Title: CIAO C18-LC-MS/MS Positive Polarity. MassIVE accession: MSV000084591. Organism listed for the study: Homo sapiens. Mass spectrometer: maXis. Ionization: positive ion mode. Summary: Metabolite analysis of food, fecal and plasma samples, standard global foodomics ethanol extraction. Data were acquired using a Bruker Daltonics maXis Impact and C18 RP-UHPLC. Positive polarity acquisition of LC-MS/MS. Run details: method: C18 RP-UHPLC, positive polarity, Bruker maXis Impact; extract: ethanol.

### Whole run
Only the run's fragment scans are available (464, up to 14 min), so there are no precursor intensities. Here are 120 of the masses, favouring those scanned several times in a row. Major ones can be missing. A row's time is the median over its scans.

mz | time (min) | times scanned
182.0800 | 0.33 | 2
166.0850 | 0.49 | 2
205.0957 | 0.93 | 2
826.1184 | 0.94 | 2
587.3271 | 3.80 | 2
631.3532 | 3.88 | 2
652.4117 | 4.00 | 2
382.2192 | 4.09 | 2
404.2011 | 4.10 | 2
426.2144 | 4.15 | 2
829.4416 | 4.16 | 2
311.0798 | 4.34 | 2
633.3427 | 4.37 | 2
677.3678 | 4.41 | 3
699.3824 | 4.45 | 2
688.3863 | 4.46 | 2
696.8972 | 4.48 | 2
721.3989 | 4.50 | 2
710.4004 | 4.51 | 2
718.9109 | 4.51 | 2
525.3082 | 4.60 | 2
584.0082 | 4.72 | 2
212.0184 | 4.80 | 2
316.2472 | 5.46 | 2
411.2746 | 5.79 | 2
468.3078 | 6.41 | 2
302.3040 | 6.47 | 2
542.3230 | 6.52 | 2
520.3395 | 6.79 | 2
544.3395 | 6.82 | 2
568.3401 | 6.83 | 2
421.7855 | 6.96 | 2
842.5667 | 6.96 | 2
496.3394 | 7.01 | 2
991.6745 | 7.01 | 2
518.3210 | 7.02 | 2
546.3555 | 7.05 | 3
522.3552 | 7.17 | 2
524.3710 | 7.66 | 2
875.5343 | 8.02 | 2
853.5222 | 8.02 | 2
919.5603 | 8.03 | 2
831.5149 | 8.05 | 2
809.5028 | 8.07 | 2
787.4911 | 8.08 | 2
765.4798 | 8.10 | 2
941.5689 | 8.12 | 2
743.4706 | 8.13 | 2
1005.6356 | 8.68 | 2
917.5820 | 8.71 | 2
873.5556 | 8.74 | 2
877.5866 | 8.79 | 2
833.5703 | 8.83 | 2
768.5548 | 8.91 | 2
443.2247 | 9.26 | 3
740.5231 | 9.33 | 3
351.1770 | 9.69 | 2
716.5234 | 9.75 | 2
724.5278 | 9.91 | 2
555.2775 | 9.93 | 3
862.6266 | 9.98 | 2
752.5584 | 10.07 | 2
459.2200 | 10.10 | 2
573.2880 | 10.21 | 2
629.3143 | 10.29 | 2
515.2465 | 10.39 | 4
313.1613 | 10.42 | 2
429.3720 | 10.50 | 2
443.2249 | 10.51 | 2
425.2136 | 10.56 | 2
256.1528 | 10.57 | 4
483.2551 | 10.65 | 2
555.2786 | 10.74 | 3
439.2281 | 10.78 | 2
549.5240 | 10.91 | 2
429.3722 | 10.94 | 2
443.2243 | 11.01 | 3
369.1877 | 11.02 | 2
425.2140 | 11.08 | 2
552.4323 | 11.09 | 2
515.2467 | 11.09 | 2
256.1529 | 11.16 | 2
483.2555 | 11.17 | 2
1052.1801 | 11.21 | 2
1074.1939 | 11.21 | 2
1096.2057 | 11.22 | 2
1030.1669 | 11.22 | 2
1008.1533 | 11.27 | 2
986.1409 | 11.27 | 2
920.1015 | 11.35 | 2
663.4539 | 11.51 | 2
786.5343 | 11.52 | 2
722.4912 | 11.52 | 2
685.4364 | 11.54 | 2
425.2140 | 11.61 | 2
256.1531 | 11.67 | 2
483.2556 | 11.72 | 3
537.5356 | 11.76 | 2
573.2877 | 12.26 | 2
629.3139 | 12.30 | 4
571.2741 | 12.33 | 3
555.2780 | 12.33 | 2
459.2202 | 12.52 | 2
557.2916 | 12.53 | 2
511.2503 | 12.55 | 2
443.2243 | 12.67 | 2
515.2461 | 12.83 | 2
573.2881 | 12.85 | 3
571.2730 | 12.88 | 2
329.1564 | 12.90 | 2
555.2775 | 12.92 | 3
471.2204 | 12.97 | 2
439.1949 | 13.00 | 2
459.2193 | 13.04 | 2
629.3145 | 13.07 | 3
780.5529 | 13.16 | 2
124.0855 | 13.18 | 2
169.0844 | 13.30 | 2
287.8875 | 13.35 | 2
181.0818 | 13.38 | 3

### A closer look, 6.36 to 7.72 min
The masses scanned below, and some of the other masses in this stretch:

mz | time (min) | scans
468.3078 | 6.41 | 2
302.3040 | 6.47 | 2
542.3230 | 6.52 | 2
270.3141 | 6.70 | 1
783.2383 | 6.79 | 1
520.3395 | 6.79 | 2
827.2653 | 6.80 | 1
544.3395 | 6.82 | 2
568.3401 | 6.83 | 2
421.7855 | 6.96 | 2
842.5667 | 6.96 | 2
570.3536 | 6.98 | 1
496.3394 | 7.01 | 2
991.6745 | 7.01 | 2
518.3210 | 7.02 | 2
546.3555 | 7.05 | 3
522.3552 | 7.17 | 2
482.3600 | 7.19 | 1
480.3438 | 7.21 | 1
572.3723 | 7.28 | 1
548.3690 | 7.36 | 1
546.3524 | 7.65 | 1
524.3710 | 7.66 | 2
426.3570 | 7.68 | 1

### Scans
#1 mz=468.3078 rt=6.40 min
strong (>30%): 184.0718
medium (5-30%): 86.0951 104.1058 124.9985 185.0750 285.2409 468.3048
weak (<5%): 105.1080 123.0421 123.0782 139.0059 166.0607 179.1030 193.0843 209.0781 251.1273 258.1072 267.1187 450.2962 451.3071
LPC 14:0, C22H46NO7P, [M+H]+; lysophosphatidylcholine by its class-specific fragments.
Assigned peaks: 86.0951 C5H12N+; 104.1058 C5H14NO+; 124.9985 C2H6O4P+; 184.0718 C5H15NO4P+; 285.2409 C17H33O3+; 450.2962 C22H45NO6P+ loss of H2O; 468.3048 precursor

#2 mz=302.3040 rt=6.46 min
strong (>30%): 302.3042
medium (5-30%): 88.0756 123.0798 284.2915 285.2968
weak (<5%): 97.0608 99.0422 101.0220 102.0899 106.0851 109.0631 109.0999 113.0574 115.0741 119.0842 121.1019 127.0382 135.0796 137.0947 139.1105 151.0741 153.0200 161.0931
Composition C18H40NO2+; not identified further.
Assigned peaks: 109.0999 C8H13+; 115.0741 C6H11O2+; 139.1105 C9H15O+; 284.2915 C18H38NO+ loss of H2O; 302.3042 precursor

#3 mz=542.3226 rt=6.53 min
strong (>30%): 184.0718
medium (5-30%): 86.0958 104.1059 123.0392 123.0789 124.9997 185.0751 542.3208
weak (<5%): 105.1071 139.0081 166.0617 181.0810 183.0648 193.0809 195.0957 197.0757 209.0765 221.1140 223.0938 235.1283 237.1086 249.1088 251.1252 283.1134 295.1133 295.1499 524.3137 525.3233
Level 3: LPC 20:5 | C28H48NO7P | [M+H]+. The chain is known only by its carbons and double bonds.
Assigned peaks: 86.0958 C5H12N+; 104.1059 C5H14NO+; 124.9997 C2H6O4P+; 184.0718 C5H15NO4P+; 542.3208 precursor

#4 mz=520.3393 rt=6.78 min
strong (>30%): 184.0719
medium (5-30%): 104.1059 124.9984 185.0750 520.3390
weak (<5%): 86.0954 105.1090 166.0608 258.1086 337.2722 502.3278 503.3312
Fragments are those of a lysophosphatidylcholine. Mass fits LPC 18:2, C26H50NO7P, as [M+H]+.
Assigned peaks: 86.0954 C5H12N+; 104.1059 C5H14NO+; 124.9984 C2H6O4P+; 184.0719 C5H15NO4P+; 502.3278 C26H49NO6P+ loss of H2O; 520.3390 precursor

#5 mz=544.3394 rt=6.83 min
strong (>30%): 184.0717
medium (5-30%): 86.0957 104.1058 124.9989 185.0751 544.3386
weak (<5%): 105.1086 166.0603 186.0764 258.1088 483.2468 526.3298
LPC 20:4, C28H50NO7P, [M+H]+; lysophosphatidylcholine by its class-specific fragments.
Assigned peaks: 86.0957 C5H12N+; 104.1058 C5H14NO+; 124.9989 C2H6O4P+; 184.0717 C5H15NO4P+; 544.3386 precursor

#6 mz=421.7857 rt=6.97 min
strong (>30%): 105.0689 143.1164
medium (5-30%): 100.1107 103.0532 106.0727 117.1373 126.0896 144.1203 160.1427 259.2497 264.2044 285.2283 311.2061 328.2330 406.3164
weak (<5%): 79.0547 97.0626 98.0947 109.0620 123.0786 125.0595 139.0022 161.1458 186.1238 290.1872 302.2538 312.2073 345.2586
Fragments with one fitting formula: 160.1427 C7H18N3O+, 117.1373 C6H17N2+, 105.0689 C8H9+, 103.0532 C8H7+, 100.1107 C6H14N+.

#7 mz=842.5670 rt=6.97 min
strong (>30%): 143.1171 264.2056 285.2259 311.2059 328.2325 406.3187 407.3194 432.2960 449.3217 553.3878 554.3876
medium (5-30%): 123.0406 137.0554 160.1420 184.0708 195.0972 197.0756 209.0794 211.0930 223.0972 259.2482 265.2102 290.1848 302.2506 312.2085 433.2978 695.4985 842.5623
Fragments with one fitting formula: 160.1420 C7H18N3O+, 143.1171 C7H15N2O+.

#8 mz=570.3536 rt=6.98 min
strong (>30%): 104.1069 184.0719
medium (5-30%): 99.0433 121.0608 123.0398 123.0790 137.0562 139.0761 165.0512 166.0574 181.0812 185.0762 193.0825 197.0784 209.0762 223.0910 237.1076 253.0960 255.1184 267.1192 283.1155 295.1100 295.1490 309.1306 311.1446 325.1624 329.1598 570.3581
lysophosphatidylcholine; LPC 22:5; C30H52NO7P; [M+H]+.
Assigned peaks: 99.0433 C5H7O2+; 104.1069 C5H14NO+; 184.0719 C5H15NO4P+; 253.0960 C13H18O3P+

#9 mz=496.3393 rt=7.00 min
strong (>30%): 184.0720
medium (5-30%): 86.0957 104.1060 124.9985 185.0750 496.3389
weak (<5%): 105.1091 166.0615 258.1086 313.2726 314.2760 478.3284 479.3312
lysophosphatidylcholine; LPC 16:0; C24H50NO7P; [M+H]+. The spectrum gives chain length, not branching or attachment site.
Assigned peaks: 86.0957 C5H12N+; 104.1060 C5H14NO+; 124.9985 C2H6O4P+; 184.0720 C5H15NO4P+; 313.2726 C19H37O3+; 496.3389 precursor

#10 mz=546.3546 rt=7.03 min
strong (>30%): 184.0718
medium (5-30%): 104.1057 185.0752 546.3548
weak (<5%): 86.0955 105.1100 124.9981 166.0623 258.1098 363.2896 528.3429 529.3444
Level 3: LPC 20:3 | C28H52NO7P | [M+H]+.
Assigned peaks: 86.0955 C5H12N+; 104.1057 C5H14NO+; 124.9981 C2H6O4P+; 184.0718 C5H15NO4P+; 528.3429 C28H51NO6P+ loss of H2O; 546.3548 precursor

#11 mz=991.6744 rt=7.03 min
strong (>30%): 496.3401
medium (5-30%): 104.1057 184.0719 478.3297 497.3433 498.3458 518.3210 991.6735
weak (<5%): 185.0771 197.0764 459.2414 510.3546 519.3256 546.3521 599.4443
Comes out with scan 9, and the two masses fit one molecule, C24H50NO7P, as [M+H]+ there and [2M+H]+ here. That would make the ion C48H101N2O14P2+.
Assigned peaks: 104.1057 C5H14NO+; 184.0719 C5H15NO4P+; 991.6735 precursor

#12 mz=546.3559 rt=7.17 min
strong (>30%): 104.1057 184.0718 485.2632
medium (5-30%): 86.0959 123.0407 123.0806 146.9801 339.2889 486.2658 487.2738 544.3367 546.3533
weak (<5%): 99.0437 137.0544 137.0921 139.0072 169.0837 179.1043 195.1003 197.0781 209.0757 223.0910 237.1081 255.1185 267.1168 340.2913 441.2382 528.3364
Composition C28H53NO7P+; not identified further. A better scan would help confirm this.

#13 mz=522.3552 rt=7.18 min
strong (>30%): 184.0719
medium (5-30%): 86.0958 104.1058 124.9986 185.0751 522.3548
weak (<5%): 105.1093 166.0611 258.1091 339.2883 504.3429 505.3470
Lipid: LPC 18:1 (C26H52NO7P, [M+H]+).
Assigned peaks: 86.0958 C5H12N+; 104.1058 C5H14NO+; 124.9986 C2H6O4P+; 184.0719 C5H15NO4P+; 522.3548 precursor

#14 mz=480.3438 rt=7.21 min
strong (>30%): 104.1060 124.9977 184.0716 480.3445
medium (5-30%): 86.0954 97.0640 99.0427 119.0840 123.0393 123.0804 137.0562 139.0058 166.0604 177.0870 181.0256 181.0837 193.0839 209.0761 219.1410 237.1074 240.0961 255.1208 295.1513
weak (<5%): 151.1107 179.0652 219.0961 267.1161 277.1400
C24H51NO6P+; most likely C24H50NO6P as [M+H]+. No structure assigned. Class: Glycerophospholipids.
Assigned peaks: 86.0954 C5H12N+; 97.0640 C6H9O+; 99.0427 C5H7O2+; 104.1060 C5H14NO+; 119.0840 C9H11+; 124.9977 C2H6O4P+; 151.1107 C10H15O+; 166.0604 C5H13NO3P+; 184.0716 C5H15NO4P+; 193.0839 C11H13O3+; 240.0961 C8H19NO5P+; 480.3445 precursor

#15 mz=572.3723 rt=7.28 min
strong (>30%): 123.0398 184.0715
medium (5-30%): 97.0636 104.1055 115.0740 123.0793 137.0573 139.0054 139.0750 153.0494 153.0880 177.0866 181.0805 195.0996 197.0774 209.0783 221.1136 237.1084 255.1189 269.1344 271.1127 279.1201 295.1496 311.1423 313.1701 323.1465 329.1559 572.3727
Fragments are those of a lysophosphatidylcholine. Mass fits LPC 22:4, C30H54NO7P, as [M+H]+.
Assigned peaks: 97.0636 C6H9O+; 104.1055 C5H14NO+; 115.0740 C6H11O2+; 139.0750 C8H11O2+; 184.0715 C5H15NO4P+; 221.1136 C13H17O3+

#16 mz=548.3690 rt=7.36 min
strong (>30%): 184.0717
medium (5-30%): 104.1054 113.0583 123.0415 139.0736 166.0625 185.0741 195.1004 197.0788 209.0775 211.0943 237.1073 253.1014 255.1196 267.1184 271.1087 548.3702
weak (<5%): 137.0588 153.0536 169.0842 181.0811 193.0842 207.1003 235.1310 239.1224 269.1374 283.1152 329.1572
Level 3: LPC 20:2 | C28H54NO7P | [M+H]+.
Assigned peaks: 104.1054 C5H14NO+; 113.0583 C6H9O2+; 139.0736 C8H11O2+; 153.0536 C8H9O3+; 166.0625 C12H8N+; 169.0842 C9H13O3+; 184.0717 C5H15NO4P+; 193.0842 C11H13O3+; 207.1003 C12H15O3+; 211.0943 C11H15O4+; 235.1310 C14H19O3+; 548.3702 precursor

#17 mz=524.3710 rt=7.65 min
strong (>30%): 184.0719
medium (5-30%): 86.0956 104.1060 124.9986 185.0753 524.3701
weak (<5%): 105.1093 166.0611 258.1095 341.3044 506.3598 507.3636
lysophosphatidylcholine; LPC 18:0; C26H54NO7P; [M+H]+. The spectrum gives chain length, not branching or attachment site.
Assigned peaks: 86.0956 C5H12N+; 104.1060 C5H14NO+; 124.9986 C2H6O4P+; 184.0719 C5H15NO4P+; 524.3701 precursor

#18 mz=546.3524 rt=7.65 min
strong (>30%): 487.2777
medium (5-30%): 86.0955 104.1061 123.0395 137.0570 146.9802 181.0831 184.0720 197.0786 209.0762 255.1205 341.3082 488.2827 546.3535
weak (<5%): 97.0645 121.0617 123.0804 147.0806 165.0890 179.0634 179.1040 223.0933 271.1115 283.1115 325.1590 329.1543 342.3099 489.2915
Comes out with scan 17, and the two masses fit one molecule, C26H54NO7P, as [M+H]+ there and [M+Na]+ here. Tentative: LPC 18:0 (C26H54NO7P, [M+Na]+).
Assigned peaks: 86.0955 C5H12N+; 104.1061 C5H14NO+; 146.9802 C2H5NaO4P+; 487.2777 C23H45NaO7P+ loss of C3H9N; 546.3535 precursor

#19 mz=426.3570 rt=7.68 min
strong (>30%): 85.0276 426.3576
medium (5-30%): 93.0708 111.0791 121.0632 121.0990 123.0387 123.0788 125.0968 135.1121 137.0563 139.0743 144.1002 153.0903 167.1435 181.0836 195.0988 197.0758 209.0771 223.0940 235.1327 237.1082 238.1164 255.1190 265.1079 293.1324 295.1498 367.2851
Tentative formulas, best first: C25H48NO4+ 0.56. The first would be C25H47NO4 as [M+H]+. Under C25H48NO4+: assigned product ions: 153.0903 C9H13O2+, 144.1002 C7H14NO2+, 139.0743 C8H11O2+, 121.0990 C9H13+, 121.0632 C8H9O+, 111.0791 C7H11O+, 85.0276 C4H5O2+.

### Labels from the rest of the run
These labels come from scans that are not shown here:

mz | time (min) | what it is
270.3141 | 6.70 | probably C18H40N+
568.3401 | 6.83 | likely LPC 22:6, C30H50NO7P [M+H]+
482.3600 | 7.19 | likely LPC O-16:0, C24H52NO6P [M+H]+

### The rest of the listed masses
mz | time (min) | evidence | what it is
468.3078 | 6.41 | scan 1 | LPC 14:0, C22H46NO7P [M+H]+
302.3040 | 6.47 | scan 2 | C18H40NO2+
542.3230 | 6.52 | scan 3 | LPC 20:5, C28H48NO7P [M+H]+
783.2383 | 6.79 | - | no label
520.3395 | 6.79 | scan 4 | LPC 18:2, C26H50NO7P [M+H]+
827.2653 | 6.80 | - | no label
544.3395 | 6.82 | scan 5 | LPC 20:4, C28H50NO7P [M+H]+
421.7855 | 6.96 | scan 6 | no label
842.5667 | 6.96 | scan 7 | no label
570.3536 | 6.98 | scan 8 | LPC 22:5, C30H52NO7P [M+H]+
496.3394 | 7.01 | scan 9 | LPC 16:0, C24H50NO7P [M+H]+
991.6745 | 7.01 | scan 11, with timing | probably [2M+H]+ of the molecule that gives 496.3394 (LPC 16:0)
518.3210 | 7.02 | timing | probably [M+Na]+ of the molecule that gives 496.3394 (LPC 16:0)
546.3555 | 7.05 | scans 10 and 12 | LPC 20:3, C28H52NO7P [M+H]+
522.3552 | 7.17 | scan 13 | LPC 18:1, C26H52NO7P [M+H]+
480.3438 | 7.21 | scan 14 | probably C24H50NO6P [M+H]+
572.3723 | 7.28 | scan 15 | LPC 22:4, C30H54NO7P [M+H]+
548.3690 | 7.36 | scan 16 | LPC 20:2, C28H54NO7P [M+H]+
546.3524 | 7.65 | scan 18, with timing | probably [M+Na]+ of the molecule that gives 524.3710 (LPC 18:0)
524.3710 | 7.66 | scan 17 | LPC 18:0, C26H54NO7P [M+H]+
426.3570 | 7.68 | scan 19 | no label

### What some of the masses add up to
- At 7.01 min, 3 masses probably come from one molecule, LPC 16:0 (C24H50NO7P): 496.3394 [M+H]+, 518.3210 [M+Na]+ and 991.6745 [2M+H]+.
- At 7.66 min, 2 masses probably come from one molecule, LPC 18:0 (C26H54NO7P): 524.3710 [M+H]+ and 546.3524 [M+Na]+.